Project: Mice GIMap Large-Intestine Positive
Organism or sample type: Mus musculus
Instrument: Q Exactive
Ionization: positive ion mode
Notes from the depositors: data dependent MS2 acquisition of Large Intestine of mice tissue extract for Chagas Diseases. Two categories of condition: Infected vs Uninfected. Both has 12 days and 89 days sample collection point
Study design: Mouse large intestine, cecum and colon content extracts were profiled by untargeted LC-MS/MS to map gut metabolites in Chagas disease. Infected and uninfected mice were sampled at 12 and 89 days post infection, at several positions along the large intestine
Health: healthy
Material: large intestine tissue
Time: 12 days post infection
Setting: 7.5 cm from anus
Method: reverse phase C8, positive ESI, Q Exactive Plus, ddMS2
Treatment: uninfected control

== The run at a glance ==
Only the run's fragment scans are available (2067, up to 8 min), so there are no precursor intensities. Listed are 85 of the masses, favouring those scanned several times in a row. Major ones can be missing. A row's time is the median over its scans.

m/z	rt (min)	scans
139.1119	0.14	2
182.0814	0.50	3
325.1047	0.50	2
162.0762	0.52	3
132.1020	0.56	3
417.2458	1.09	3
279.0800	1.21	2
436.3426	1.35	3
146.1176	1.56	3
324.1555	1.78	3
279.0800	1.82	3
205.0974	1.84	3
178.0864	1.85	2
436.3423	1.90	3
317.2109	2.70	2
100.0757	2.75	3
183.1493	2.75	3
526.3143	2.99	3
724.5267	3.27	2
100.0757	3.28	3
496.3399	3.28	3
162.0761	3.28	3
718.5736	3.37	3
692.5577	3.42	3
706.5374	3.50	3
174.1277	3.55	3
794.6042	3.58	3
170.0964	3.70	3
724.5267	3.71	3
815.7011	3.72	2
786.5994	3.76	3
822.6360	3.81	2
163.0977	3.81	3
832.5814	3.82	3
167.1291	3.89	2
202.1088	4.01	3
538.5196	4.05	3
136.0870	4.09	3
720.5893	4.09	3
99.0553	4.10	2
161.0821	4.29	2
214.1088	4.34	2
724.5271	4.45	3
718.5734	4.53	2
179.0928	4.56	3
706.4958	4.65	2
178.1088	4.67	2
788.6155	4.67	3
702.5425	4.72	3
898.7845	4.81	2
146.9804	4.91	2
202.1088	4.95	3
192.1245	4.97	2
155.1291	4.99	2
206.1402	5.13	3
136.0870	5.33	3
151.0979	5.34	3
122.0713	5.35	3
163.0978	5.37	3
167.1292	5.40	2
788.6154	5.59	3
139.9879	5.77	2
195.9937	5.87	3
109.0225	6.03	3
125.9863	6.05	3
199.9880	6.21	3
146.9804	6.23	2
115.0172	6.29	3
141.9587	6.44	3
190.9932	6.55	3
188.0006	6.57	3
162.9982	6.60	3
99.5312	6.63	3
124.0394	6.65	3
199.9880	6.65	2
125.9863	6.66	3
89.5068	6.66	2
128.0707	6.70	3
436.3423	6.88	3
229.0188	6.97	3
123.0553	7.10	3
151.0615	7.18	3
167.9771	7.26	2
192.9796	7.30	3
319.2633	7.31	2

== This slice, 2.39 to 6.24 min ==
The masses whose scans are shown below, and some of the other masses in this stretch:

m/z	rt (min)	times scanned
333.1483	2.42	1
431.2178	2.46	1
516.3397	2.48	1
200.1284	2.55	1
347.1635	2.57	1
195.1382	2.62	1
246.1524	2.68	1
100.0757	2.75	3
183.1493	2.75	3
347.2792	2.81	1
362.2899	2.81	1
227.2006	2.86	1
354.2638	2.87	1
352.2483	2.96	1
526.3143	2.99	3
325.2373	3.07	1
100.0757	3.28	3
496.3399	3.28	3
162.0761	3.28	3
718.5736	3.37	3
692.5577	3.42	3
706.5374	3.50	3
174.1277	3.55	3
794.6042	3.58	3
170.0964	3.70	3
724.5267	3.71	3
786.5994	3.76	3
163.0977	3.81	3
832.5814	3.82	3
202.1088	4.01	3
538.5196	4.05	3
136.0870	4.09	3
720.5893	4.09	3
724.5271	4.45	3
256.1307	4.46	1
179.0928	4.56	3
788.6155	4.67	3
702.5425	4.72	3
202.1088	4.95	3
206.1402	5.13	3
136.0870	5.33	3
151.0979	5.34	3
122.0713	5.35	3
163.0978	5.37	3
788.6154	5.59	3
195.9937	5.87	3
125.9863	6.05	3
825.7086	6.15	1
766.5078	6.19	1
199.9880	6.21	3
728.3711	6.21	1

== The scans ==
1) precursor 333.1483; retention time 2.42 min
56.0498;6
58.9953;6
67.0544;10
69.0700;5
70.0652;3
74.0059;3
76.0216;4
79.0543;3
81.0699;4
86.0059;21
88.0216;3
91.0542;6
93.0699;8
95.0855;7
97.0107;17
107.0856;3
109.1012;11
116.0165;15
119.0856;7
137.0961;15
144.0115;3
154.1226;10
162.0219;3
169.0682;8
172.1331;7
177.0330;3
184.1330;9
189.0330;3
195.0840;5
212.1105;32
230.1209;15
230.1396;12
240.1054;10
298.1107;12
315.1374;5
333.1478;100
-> Ion formula C14H25N2O5S+; adduct and structure open. Class: Carboxylic acids and derivatives.
Fragment ions:
  56.0498 = C3H6N+
  58.9953 = C2H3S+
  67.0544 = C5H7+
  69.0700 = C5H9+
  70.0652 = C4H8N+
  74.0059 = C2H4NS+
  76.0216 = C2H6NS+
  79.0543 = C6H7+
  81.0699 = C6H9+
  86.0059 = C3H4NS+
  88.0216 = C3H6NS+
  91.0542 = C7H7+
  93.0699 = C7H9+
  95.0855 = C7H11+
  97.0107 = C5H5S+
  107.0856 = C8H11+
  109.1012 = C8H13+
  116.0165 = C4H6NOS+
  119.0856 = C9H11+
  137.0961 = C9H13O+ loss of C5H12N2O4S
  144.0115 = C5H6NO2S+ loss of C9H19NO3
  154.1226 = C9H16NO+ loss of C5H9NO4S
  162.0219 = C5H8NO3S+ loss of C9H17NO2
  169.0682 = C9H13OS+ loss of C5H12N2O4
  172.1331 = C9H18NO2+ loss of C5H7NO3S
  184.1330 = C10H18NO2+ loss of C4H7NO3S
  189.0330 = C6H9N2O3S+ loss of C8H16O2
  195.0840 = C11H15OS+ loss of C3H10N2O4
  212.1105 = C11H18NOS+ loss of C3H7NO4
  230.1209 = C11H20NO2S+ loss of C3H5NO3
  230.1396 = C11H20NO4+ loss of C3H5NOS
  240.1054 = C12H18NO2S+ loss of C2H7NO3
  298.1107 = C14H20NO4S+ loss of H2O + NH3
  315.1374 = C14H23N2O4S+ loss of H2O
  333.1478 = C14H25N2O5S+ (precursor)

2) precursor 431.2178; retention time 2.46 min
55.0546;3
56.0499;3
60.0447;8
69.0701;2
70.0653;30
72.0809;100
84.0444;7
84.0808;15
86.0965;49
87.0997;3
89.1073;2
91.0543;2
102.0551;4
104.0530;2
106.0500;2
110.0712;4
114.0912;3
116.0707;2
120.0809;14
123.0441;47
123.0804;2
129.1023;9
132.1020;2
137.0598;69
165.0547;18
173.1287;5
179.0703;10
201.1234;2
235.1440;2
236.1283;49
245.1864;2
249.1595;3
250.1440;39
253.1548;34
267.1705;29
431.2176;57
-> Likely formula C23H30N2O6 ([M+H]+, ion C23H31N2O6+).
Fragment ions:
  60.0447 = C2H6NO+
  70.0653 = C4H8N+
  72.0809 = C4H10N+
  84.0444 = C4H6NO+
  84.0808 = C5H10N+
  86.0965 = C5H12N+
  120.0809 = C8H10N+
  123.0441 = C7H7O2+
  129.1023 = C6H13N2O+
  137.0598 = C8H9O2+
  165.0547 = C9H9O3+
  173.1287 = C8H17N2O2+
  179.0703 = C10H11O3+
  236.1283 = C13H18NO3+ loss of C10H13NO3
  250.1440 = C14H20NO3+ loss of C9H11NO3
  253.1548 = C13H21N2O3+ loss of C10H10O3
  267.1705 = C14H23N2O3+ loss of C9H8O3
  431.2176 = C23H31N2O6+ (precursor)
Chance of each structure for C23H30N2O6 [M+H]+:
  COc1cc(CCC(=O)NCCCCNC(=O)CCc2ccc(O)c(O)c2)ccc1O (in silico), p=0.20
  COc1ccc(CCC(=O)NCCCCNC(=O)CCc2ccc(O)c(O)c2)cc1O (in silico), p=0.03
  not listed, p=0.77

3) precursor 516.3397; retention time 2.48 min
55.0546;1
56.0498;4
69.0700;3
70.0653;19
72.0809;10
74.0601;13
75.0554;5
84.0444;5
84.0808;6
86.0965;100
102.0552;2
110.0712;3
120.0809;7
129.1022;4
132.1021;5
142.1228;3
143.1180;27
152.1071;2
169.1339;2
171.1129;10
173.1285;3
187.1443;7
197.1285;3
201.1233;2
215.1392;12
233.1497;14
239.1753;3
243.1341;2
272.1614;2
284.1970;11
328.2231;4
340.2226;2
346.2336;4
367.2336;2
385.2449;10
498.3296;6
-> Likely formula C24H45N5O7 ([M+H]+, ion C24H46N5O7+). Class: Carboxylic acids and derivatives.
Fragment ions:
  70.0653 = C4H8N+
  72.0809 = C4H10N+
  74.0601 = C3H8NO+
  75.0554 = C2H7N2O+
  84.0444 = C4H6NO+
  84.0808 = C5H10N+
  86.0965 = C5H12N+
  120.0809 = C8H10N+
  132.1021 = C6H14NO2+
  143.1180 = C7H15N2O+
  171.1129 = C8H15N2O2+
  187.1443 = C9H19N2O2+
  215.1392 = C10H19N2O3+
  233.1497 = C10H21N2O4+
  284.1970 = C14H26N3O3+
  346.2336 = C16H32N3O5+ loss of C8H14N2O2
  385.2449 = C18H33N4O5+ loss of C6H13NO2
  498.3296 = C24H44N5O6+ loss of H2O

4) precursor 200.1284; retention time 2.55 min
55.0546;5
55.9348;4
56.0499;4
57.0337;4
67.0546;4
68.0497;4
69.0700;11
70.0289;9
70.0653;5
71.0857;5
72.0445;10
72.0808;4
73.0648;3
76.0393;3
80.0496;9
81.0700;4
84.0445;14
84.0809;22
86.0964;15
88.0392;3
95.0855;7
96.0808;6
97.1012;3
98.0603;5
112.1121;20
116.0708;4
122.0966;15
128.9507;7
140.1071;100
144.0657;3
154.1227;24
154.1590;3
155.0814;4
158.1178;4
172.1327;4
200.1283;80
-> Ion formula C10H18NO3+; adduct and structure open.
Fragment ions:
  55.0546 = C4H7+ loss of C6H11NO3
  67.0546 = C5H7+ loss of C5H11NO3
  69.0700 = C5H9+ loss of C5H9NO3
  70.0289 = C3H4NO+ loss of C7H14O2
  70.0653 = C4H8N+ loss of C6H10O3
  71.0857 = C5H11+ loss of C5H7NO3
  72.0445 = C3H6NO+ loss of C7H12O2
  80.0496 = C5H6N+ loss of C5H12O3
  81.0700 = C6H9+ loss of C4H9NO3
  84.0445 = C4H6NO+ loss of C6H12O2
  84.0809 = C5H10N+ loss of C5H8O3
  86.0964 = C5H12N+ loss of C5H6O3
  95.0855 = C7H11+ loss of C3H7NO3
  96.0808 = C6H10N+ loss of C4H8O3
  98.0603 = C5H8NO+ loss of C5H10O2
  112.1121 = C7H14N+ loss of C3H4O3
  122.0966 = C8H12N+ loss of C2H6O3
  140.1071 = C8H14NO+ loss of C2H4O2
  154.1227 = C9H16NO+ loss of CH2O2
  158.1178 = C8H16NO2+ loss of C2H2O
  172.1327 = C9H18NO2+ loss of CO
  200.1283 = C10H18NO3+ (precursor)

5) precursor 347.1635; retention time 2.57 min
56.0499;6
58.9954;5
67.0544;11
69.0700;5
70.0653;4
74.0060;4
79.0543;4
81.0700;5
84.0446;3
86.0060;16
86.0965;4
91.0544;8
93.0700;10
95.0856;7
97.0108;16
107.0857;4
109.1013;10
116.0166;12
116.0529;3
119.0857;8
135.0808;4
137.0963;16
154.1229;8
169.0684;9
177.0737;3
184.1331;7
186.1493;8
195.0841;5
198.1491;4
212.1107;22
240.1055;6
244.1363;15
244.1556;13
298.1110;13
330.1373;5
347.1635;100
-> Best formula C15H26N2O5S as [M+H]+; not identified further.
Fragment ions:
  56.0499 = C3H6N+
  58.9954 = C2H3S+
  67.0544 = C5H7+
  69.0700 = C5H9+
  70.0653 = C4H8N+
  74.0060 = C2H4NS+
  79.0543 = C6H7+
  81.0700 = C6H9+
  84.0446 = C4H6NO+
  86.0060 = C3H4NS+
  86.0965 = C5H12N+
  91.0544 = C7H7+
  93.0700 = C7H9+
  95.0856 = C7H11+
  97.0108 = C5H5S+
  107.0857 = C8H11+
  109.1013 = C8H13+
  116.0166 = C4H6NOS+
  116.0529 = C5H10NS+
  119.0857 = C9H11+
  135.0808 = C9H11O+
  137.0963 = C9H13O+
  154.1229 = C9H16NO+ loss of C6H11NO4S
  169.0684 = C9H13OS+ loss of C6H14N2O4
  177.0737 = C11H13S+
  184.1331 = C10H18NO2+ loss of C5H9NO3S
  186.1493 = C10H20NO2+ loss of C5H7NO3S
  195.0841 = C11H15OS+ loss of C4H12N2O4
  198.1491 = C11H20NO2+ loss of C4H7NO3S
  212.1107 = C11H18NOS+ loss of C4H9NO4
  240.1055 = C12H18NO2S+ loss of C3H9NO3
  244.1363 = C12H22NO2S+ loss of C3H5NO3
  298.1110 = C14H20NO4S+
  330.1373 = C15H24NO5S+ loss of NH3
  347.1635 = C15H27N2O5S+ (precursor)

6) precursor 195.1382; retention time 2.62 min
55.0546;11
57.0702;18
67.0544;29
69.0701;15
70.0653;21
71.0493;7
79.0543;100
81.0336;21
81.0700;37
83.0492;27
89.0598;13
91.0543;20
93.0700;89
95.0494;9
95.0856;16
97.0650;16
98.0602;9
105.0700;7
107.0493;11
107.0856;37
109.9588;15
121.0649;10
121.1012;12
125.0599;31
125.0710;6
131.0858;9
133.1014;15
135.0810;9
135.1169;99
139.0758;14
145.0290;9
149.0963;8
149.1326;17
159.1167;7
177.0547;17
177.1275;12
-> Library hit: Dihydrojasmonic Acid; C12H20O3; [M+H-H2O]+; CCCCCC1C(=O)CCC1CC(=O)O. No standard was run, so an isomer is possible.
Fragment ions:
  55.0546 = C4H7+ loss of C8H12O2
  57.0702 = C4H9+ from *CCCC
  67.0544 = C5H7+ loss of C7H12O2
  69.0701 = C5H9+ loss of C7H10O2
  71.0493 = C4H7O+ loss of C8H12O
  79.0543 = C6H7+ loss of C6H12O2
  81.0336 = C5H5O+ loss of C7H14O
  81.0700 = C6H9+ loss of C6H10O2
  83.0492 = C5H7O+ loss of C7H12O
  91.0543 = C7H7+ loss of C5H12O2
  93.0700 = C7H9+ loss of C5H10O2
  95.0494 = C6H7O+ loss of C6H12O
  95.0856 = C7H11+ loss of C5H8O2
  97.0650 = C6H9O+ loss of C6H10O
  105.0700 = C8H9+ loss of C4H10O2
  107.0493 = C7H7O+ loss of C5H12O
  107.0856 = C8H11+ loss of C4H8O2
  121.0649 = C8H9O+ loss of C4H10O
  121.1012 = C9H13+ loss of C3H6O2
  125.0599 = C7H9O2+ loss of C5H10
  131.0858 = C10H11+
  133.1014 = C10H13+ loss of C2H6O2
  135.0810 = C9H11O+ loss of C3H8O
  135.1169 = C10H15+ loss of C2H4O2
  139.0758 = C8H11O2+ loss of C4H8
  149.1326 = C11H17+ loss of CH2O2
  159.1167 = C12H15+ loss of 2 H2O
  177.1275 = C12H17O+ loss of H2O

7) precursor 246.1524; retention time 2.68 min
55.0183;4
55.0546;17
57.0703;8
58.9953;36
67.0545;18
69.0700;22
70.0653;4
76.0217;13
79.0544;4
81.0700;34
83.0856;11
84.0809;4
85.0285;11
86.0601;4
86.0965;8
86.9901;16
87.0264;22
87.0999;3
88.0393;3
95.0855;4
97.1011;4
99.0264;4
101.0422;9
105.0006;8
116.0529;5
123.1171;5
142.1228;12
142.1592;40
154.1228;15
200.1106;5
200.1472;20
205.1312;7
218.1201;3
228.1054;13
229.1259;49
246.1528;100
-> Likely formula C12H23NO2S ([M+H]+, ion C12H24NO2S+). Class: Carboxylic acids and derivatives.
Fragment ions:
  55.0183 = C3H3O+ loss of C9H21NOS
  55.0546 = C4H7+ loss of C8H17NO2S
  57.0703 = C4H9+ loss of C8H15NO2S
  58.9953 = C2H3S+ loss of C10H21NO2
  67.0545 = C5H7+ loss of C7H17NO2S
  69.0700 = C5H9+ loss of C7H15NO2S
  70.0653 = C4H8N+ loss of C8H16O2S
  76.0217 = C2H6NS+ loss of C10H18O2
  79.0544 = C6H7+
  81.0700 = C6H9+ loss of C6H15NO2S
  83.0856 = C6H11+ loss of C6H13NO2S
  84.0809 = C5H10N+ loss of C7H14O2S
  85.0285 = C4H5O2+ loss of C8H19NS
  86.0601 = C4H8NO+ loss of C8H16OS
  86.0965 = C5H12N+ loss of C7H12O2S
  86.9901 = C3H3OS+ loss of C9H21NO
  87.0264 = C4H7S+ loss of C8H17NO2
  88.0393 = C3H6NO2+ loss of C9H18S
  95.0855 = C7H11+ loss of C5H13NO2S
  97.1011 = C7H13+ loss of C5H11NO2S
  99.0264 = C5H7S+ loss of C7H17NO2
  101.0422 = C5H9S+ loss of C7H15NO2
  105.0006 = C3H5O2S+ loss of C9H19N
  116.0529 = C5H10NS+ loss of C7H14O2
  123.1171 = C9H15+ loss of C3H9NO2S
  142.1228 = C8H16NO+ loss of C4H8OS
  142.1592 = C9H20N+ loss of C3H4O2S
  154.1228 = C9H16NO+ loss of C3H8OS
  200.1106 = C10H18NOS+ loss of C2H6O
  200.1472 = C11H22NS+ loss of CH2O2
  218.1201 = C10H20NO2S+ loss of C2H4
  229.1259 = C12H21O2S+ loss of NH3
  246.1528 = C12H24NO2S+ (precursor)
Chance of each structure for C12H23NO2S [M+H]+:
  2-octyl-1,3-thiazolidine-4-carboxylic acid, CCCCCCCCC1NC(C(=O)O)CS1, p=0.51
  2-heptyl-2-methyl-1,3-thiazolidine-4-carboxylic acid, CCCCCCCC1(C)NC(C(=O)O)CS1, p=0.04
  not listed, p=0.45

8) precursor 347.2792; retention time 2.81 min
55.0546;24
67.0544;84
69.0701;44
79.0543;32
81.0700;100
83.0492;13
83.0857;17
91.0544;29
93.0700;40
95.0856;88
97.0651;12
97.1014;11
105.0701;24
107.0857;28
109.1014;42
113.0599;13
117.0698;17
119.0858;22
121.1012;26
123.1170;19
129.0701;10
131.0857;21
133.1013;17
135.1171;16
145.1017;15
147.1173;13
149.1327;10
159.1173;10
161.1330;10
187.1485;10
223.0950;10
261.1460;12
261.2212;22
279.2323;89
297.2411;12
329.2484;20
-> Likely formula C19H38O5 ([M+H]+, ion C19H39O5+). Class: Fatty Acyls.
Fragment ions:
  55.0546 = C4H7+
  67.0544 = C5H7+
  69.0701 = C5H9+
  79.0543 = C6H7+
  81.0700 = C6H9+
  83.0492 = C5H7O+
  83.0857 = C6H11+
  91.0544 = C7H7+
  93.0700 = C7H9+
  95.0856 = C7H11+
  97.0651 = C6H9O+
  97.1014 = C7H13+
  105.0701 = C8H9+
  107.0857 = C8H11+
  109.1014 = C8H13+
  113.0599 = C6H9O2+
  117.0698 = C9H9+
  119.0858 = C9H11+
  121.1012 = C9H13+
  123.1170 = C9H15+
  129.0701 = C10H9+
  131.0857 = C10H11+
  133.1013 = C10H13+
  135.1171 = C10H15+
  145.1017 = C11H13+
  147.1173 = C11H15+
  149.1327 = C11H17+
  159.1173 = C12H15+
  161.1330 = C12H17+
  187.1485 = C14H19+
  261.2212 = C18H29O+
  279.2323 = C18H31O2+

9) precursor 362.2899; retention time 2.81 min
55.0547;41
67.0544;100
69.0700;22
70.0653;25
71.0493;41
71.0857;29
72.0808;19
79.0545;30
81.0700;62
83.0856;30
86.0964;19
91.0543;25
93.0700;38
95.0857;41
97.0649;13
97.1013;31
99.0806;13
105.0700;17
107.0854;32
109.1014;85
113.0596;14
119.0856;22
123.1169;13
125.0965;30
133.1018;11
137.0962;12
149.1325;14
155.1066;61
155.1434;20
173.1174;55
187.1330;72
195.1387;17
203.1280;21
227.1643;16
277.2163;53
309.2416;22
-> Ion formula C19H40NO5+; adduct and structure open. Class: Fatty Acyls.
Fragment ions:
  55.0547 = C4H7+
  67.0544 = C5H7+
  69.0700 = C5H9+
  71.0493 = C4H7O+
  71.0857 = C5H11+
  79.0545 = C6H7+
  81.0700 = C6H9+
  83.0856 = C6H11+
  91.0543 = C7H7+
  93.0700 = C7H9+
  95.0857 = C7H11+
  97.0649 = C6H9O+
  97.1013 = C7H13+
  99.0806 = C6H11O+
  105.0700 = C8H9+
  107.0854 = C8H11+
  109.1014 = C8H13+
  113.0596 = C6H9O2+
  119.0856 = C9H11+
  123.1169 = C9H15+
  125.0965 = C8H13O+
  133.1018 = C10H13+
  137.0962 = C9H13O+
  149.1325 = C11H17+
  155.1066 = C9H15O2+
  155.1434 = C10H19O+
  173.1174 = C9H17O3+ loss of C10H23NO2
  187.1330 = C10H19O3+ loss of C9H21NO2
  195.1387 = C12H19O2+
  203.1280 = C10H19O4+ loss of C9H21NO
  277.2163 = C18H29O2+
  309.2416 = C19H33O3+ loss of 2 H2O + NH3

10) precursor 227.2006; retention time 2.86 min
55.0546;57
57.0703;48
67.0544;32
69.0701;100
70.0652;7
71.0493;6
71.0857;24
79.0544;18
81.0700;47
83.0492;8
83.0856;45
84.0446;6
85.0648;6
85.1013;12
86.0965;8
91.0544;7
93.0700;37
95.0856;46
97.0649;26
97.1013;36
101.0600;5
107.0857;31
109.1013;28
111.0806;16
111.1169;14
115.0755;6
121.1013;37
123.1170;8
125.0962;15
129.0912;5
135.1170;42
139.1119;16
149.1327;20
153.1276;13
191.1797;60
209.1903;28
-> Ion formula C14H27O2+; adduct and structure open.
Fragment ions:
  55.0546 = C4H7+ loss of C10H20O2
  57.0703 = C4H9+ loss of C10H18O2
  67.0544 = C5H7+ loss of C9H20O2
  69.0701 = C5H9+ loss of C9H18O2
  71.0493 = C4H7O+ loss of C10H20O
  71.0857 = C5H11+ loss of C9H16O2
  79.0544 = C6H7+
  81.0700 = C6H9+ loss of C8H18O2
  83.0492 = C5H7O+ loss of C9H20O
  83.0856 = C6H11+ loss of C8H16O2
  85.0648 = C5H9O+ loss of C9H18O
  85.1013 = C6H13+ loss of C8H14O2
  91.0544 = C7H7+
  93.0700 = C7H9+
  95.0856 = C7H11+ loss of C7H16O2
  97.0649 = C6H9O+ loss of C8H18O
  97.1013 = C7H13+ loss of C7H14O2
  101.0600 = C5H9O2+ loss of C9H18
  107.0857 = C8H11+
  109.1013 = C8H13+ loss of C6H14O2
  111.0806 = C7H11O+ loss of C7H16O
  111.1169 = C8H15+ loss of C6H12O2
  115.0755 = C6H11O2+ loss of C8H16
  121.1013 = C9H13+
  123.1170 = C9H15+ loss of C5H12O2
  125.0962 = C8H13O+ loss of C6H14O
  129.0912 = C7H13O2+ loss of C7H14
  139.1119 = C9H15O+ loss of C5H12O
  149.1327 = C11H17+
  153.1276 = C10H17O+ loss of C4H10O
  191.1797 = C14H23+ loss of 2 H2O
  209.1903 = C14H25O+ loss of H2O

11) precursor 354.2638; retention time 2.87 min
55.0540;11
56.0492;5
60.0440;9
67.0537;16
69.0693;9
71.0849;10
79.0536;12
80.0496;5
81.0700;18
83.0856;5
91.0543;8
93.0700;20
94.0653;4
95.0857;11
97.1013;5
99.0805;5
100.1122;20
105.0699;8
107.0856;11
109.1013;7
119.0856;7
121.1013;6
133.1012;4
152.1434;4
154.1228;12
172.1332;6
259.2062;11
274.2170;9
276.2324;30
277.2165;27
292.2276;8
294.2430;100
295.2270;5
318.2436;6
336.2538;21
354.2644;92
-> Ion formula C20H36NO4+; adduct and structure open.
Fragment ions:
  55.0540 = C4H7+
  56.0492 = C3H6N+
  60.0440 = C2H6NO+
  67.0537 = C5H7+
  69.0693 = C5H9+
  71.0849 = C5H11+
  79.0536 = C6H7+
  80.0496 = C5H6N+
  81.0700 = C6H9+
  83.0856 = C6H11+
  91.0543 = C7H7+
  93.0700 = C7H9+
  94.0653 = C6H8N+
  95.0857 = C7H11+
  97.1013 = C7H13+
  99.0805 = C6H11O+
  100.1122 = C6H14N+
  105.0699 = C8H9+
  107.0856 = C8H11+
  109.1013 = C8H13+
  119.0856 = C9H11+
  121.1013 = C9H13+
  133.1012 = C10H13+
  152.1434 = C10H18N+
  154.1228 = C9H16NO+
  172.1332 = C9H18NO2+ loss of C11H18O2
  259.2062 = C18H27O+
  274.2170 = C18H28NO+
  276.2324 = C18H30NO+ loss of C2H6O3
  277.2165 = C18H29O2+ loss of C2H7NO2
  292.2276 = C18H30NO2+ loss of C2H6O2
  294.2430 = C18H32NO2+ loss of C2H4O2
  295.2270 = C18H31O3+ loss of C2H5NO
  318.2436 = C20H32NO2+ loss of 2 H2O
  336.2538 = C20H34NO3+ loss of H2O
  354.2644 = C20H36NO4+ (precursor)

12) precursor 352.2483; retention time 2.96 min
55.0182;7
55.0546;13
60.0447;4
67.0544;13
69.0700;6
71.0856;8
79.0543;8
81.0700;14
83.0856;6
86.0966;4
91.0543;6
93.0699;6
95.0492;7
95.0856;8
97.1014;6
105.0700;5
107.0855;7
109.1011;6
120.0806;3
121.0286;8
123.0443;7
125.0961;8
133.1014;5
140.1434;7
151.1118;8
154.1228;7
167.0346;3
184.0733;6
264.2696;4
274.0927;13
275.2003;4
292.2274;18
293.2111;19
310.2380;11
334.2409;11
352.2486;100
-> Ion formula C20H34NO4+; adduct and structure open.
Fragment ions:
  55.0182 = C3H3O+
  55.0546 = C4H7+
  60.0447 = C2H6NO+
  67.0544 = C5H7+
  69.0700 = C5H9+
  71.0856 = C5H11+
  79.0543 = C6H7+
  81.0700 = C6H9+
  83.0856 = C6H11+
  86.0966 = C5H12N+
  91.0543 = C7H7+
  93.0699 = C7H9+
  95.0492 = C6H7O+
  95.0856 = C7H11+
  97.1014 = C7H13+
  105.0700 = C8H9+
  107.0855 = C8H11+
  109.1011 = C8H13+
  120.0806 = C8H10N+
  121.0286 = C7H5O2+
  123.0443 = C7H7O2+
  125.0961 = C8H13O+
  133.1014 = C10H13+
  140.1434 = C9H18N+
  151.1118 = C10H15O+
  154.1228 = C9H16NO+ loss of C11H18O3
  167.0346 = C8H7O4+ loss of C12H27N
  264.2696 = C18H34N+ loss of C2O4
  275.2003 = C18H27O2+ loss of C2H7NO2
  292.2274 = C18H30NO2+ loss of C2H4O2
  293.2111 = C18H29O3+ loss of C2H5NO
  310.2380 = C18H32NO3+ loss of C2H2O
  352.2486 = C20H34NO4+ (precursor)

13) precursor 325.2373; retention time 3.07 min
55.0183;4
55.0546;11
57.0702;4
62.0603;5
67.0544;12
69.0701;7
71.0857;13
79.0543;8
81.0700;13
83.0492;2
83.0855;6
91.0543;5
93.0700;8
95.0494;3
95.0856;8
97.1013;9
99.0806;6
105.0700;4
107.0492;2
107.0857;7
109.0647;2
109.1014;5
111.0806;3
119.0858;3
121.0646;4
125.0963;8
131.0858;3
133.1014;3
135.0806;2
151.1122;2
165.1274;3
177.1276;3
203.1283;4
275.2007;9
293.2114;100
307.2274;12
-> Ion formula C19H33O4+; adduct and structure open.
Fragment ions:
  55.0546 = C4H7+
  67.0544 = C5H7+
  69.0701 = C5H9+
  71.0857 = C5H11+
  79.0543 = C6H7+
  81.0700 = C6H9+
  83.0855 = C6H11+
  91.0543 = C7H7+
  93.0700 = C7H9+
  95.0856 = C7H11+
  97.1013 = C7H13+
  99.0806 = C6H11O+
  105.0700 = C8H9+
  107.0857 = C8H11+
  109.1014 = C8H13+
  121.0646 = C8H9O+
  125.0963 = C8H13O+
  203.1283 = C10H19O4+ loss of C9H14
  275.2007 = C18H27O2+
  293.2114 = C18H29O3+ loss of CH4O
  307.2274 = C19H31O3+ loss of H2O

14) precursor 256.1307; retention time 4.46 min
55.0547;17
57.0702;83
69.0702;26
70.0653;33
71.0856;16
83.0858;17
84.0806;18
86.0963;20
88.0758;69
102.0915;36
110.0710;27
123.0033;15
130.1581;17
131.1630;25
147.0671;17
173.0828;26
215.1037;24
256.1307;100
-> Small ions: 110.0710 C5H8N3+, 102.0915 C5H12NO+, 88.0758 C4H10NO+, 86.0963 C5H12N+, 84.0806 C5H10N+, 83.0858 C6H11+, 71.0856 C5H11+, 70.0653 C4H8N+, 69.0702 C5H9+, 57.0702 C4H9+, 55.0547 C4H7+. Commonly read as 110.0710 (histidine immonium), 86.0963 (leucine or isoleucine immonium), 84.0806 (lysine or pipecolate immonium), though other structures fit. Ranked ion formulas (unconfirmed): C9H23NO5P+ 0.10.

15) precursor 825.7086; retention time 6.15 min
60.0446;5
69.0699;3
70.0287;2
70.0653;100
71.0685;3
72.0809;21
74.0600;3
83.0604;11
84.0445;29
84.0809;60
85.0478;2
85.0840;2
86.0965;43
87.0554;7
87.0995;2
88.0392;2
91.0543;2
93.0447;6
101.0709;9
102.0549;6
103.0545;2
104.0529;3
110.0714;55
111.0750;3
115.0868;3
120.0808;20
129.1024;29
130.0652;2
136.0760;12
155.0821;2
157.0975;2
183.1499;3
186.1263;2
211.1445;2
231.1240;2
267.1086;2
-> Small ions: 136.0760 C8H10NO+, 129.1024 C6H13N2O+, 120.0808 C8H10N+, 110.0714 C5H8N3+, 102.0549 C4H8NO2+, 101.0709 C4H9N2O+, 93.0447 C5H5N2+, 87.0554 C3H7N2O+, 86.0965 C5H12N+, 84.0809 C5H10N+, 84.0445 C4H6NO+, 83.0604 C4H7N2+, 72.0809 C4H10N+, 70.0653 C4H8N+, 60.0446 C2H6NO+. Commonly read as 120.0808 (phenylalanine immonium), 110.0714 (histidine immonium), 86.0965 (leucine or isoleucine immonium), though other structures fit.

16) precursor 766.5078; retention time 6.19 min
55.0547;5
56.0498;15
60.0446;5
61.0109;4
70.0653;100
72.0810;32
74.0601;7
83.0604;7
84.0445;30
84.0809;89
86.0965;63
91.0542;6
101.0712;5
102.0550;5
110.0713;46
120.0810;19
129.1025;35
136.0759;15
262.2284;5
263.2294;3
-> Small ions: 136.0759 C8H10NO+, 129.1025 C6H13N2O+, 120.0810 C8H10N+, 110.0713 C5H8N3+, 91.0542 C7H7+, 86.0965 C5H12N+, 84.0809 C5H10N+, 84.0445 C4H6NO+, 83.0604 C4H7N2+, 74.0601 C3H8NO+, 72.0810 C4H10N+, 70.0653 C4H8N+, 56.0498 C3H6N+. Commonly read as 136.0759 (tyrosine immonium), 120.0810 (phenylalanine immonium), 110.0713 (histidine immonium), though other structures fit.

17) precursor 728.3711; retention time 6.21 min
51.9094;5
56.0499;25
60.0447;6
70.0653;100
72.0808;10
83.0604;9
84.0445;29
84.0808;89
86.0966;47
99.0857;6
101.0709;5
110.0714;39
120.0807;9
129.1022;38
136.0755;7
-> Small ions: 136.0755 C8H10NO+, 129.1022 C6H13N2O+, 120.0807 C8H10N+, 110.0714 C5H8N3+, 101.0709 C4H9N2O+, 86.0966 C5H12N+, 84.0808 C5H10N+, 84.0445 C4H6NO+, 83.0604 C4H7N2+, 72.0808 C4H10N+, 70.0653 C4H8N+, 60.0447 C2H6NO+, 56.0499 C3H6N+. Commonly read as 110.0714 (histidine immonium), 86.0966 (leucine or isoleucine immonium), 84.0808 (lysine or pipecolate immonium), though other structures fit.

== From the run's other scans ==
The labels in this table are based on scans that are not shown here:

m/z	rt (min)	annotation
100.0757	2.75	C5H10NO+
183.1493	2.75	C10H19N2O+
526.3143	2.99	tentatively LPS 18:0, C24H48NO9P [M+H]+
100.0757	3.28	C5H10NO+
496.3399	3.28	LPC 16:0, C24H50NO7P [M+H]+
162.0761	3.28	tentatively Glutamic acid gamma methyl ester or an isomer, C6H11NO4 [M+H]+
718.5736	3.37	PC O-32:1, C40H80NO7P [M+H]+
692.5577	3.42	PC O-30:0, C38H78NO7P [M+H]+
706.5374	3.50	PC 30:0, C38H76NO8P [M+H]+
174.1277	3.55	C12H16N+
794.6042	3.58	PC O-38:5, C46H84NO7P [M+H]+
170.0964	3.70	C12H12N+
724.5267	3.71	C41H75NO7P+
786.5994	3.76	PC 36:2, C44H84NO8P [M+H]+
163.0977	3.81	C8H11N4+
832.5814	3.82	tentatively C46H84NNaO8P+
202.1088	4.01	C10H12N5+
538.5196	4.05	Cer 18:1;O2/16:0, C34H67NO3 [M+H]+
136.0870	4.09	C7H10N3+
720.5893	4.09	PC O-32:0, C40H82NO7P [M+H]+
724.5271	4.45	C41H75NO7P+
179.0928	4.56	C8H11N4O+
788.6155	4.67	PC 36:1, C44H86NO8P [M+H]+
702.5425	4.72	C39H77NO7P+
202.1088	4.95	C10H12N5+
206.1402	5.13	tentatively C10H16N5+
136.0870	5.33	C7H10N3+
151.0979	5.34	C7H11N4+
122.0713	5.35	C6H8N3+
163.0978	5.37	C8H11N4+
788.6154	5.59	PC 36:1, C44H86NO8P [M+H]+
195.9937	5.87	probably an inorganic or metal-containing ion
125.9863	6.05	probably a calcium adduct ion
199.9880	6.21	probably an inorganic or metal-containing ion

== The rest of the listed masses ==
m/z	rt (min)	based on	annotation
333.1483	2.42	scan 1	C14H25N2O5S+
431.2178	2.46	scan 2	probably C23H30N2O6 [M+H]+
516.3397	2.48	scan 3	probably C24H45N5O7 [M+H]+
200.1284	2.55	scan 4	C10H18NO3+
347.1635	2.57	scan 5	probably C15H26N2O5S [M+H]+
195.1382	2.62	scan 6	putatively Dihydrojasmonic Acid, C12H20O3 [M+H-H2O]+
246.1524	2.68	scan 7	probably C12H23NO2S [M+H]+
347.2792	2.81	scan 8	probably C19H38O5 [M+H]+
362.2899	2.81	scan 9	C19H40NO5+
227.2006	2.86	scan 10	C14H27O2+
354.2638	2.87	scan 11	C20H36NO4+
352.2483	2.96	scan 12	C20H34NO4+
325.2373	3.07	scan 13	C19H33O4+
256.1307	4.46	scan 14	unassigned
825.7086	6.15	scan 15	unassigned
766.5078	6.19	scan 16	unassigned
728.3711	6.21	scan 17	unassigned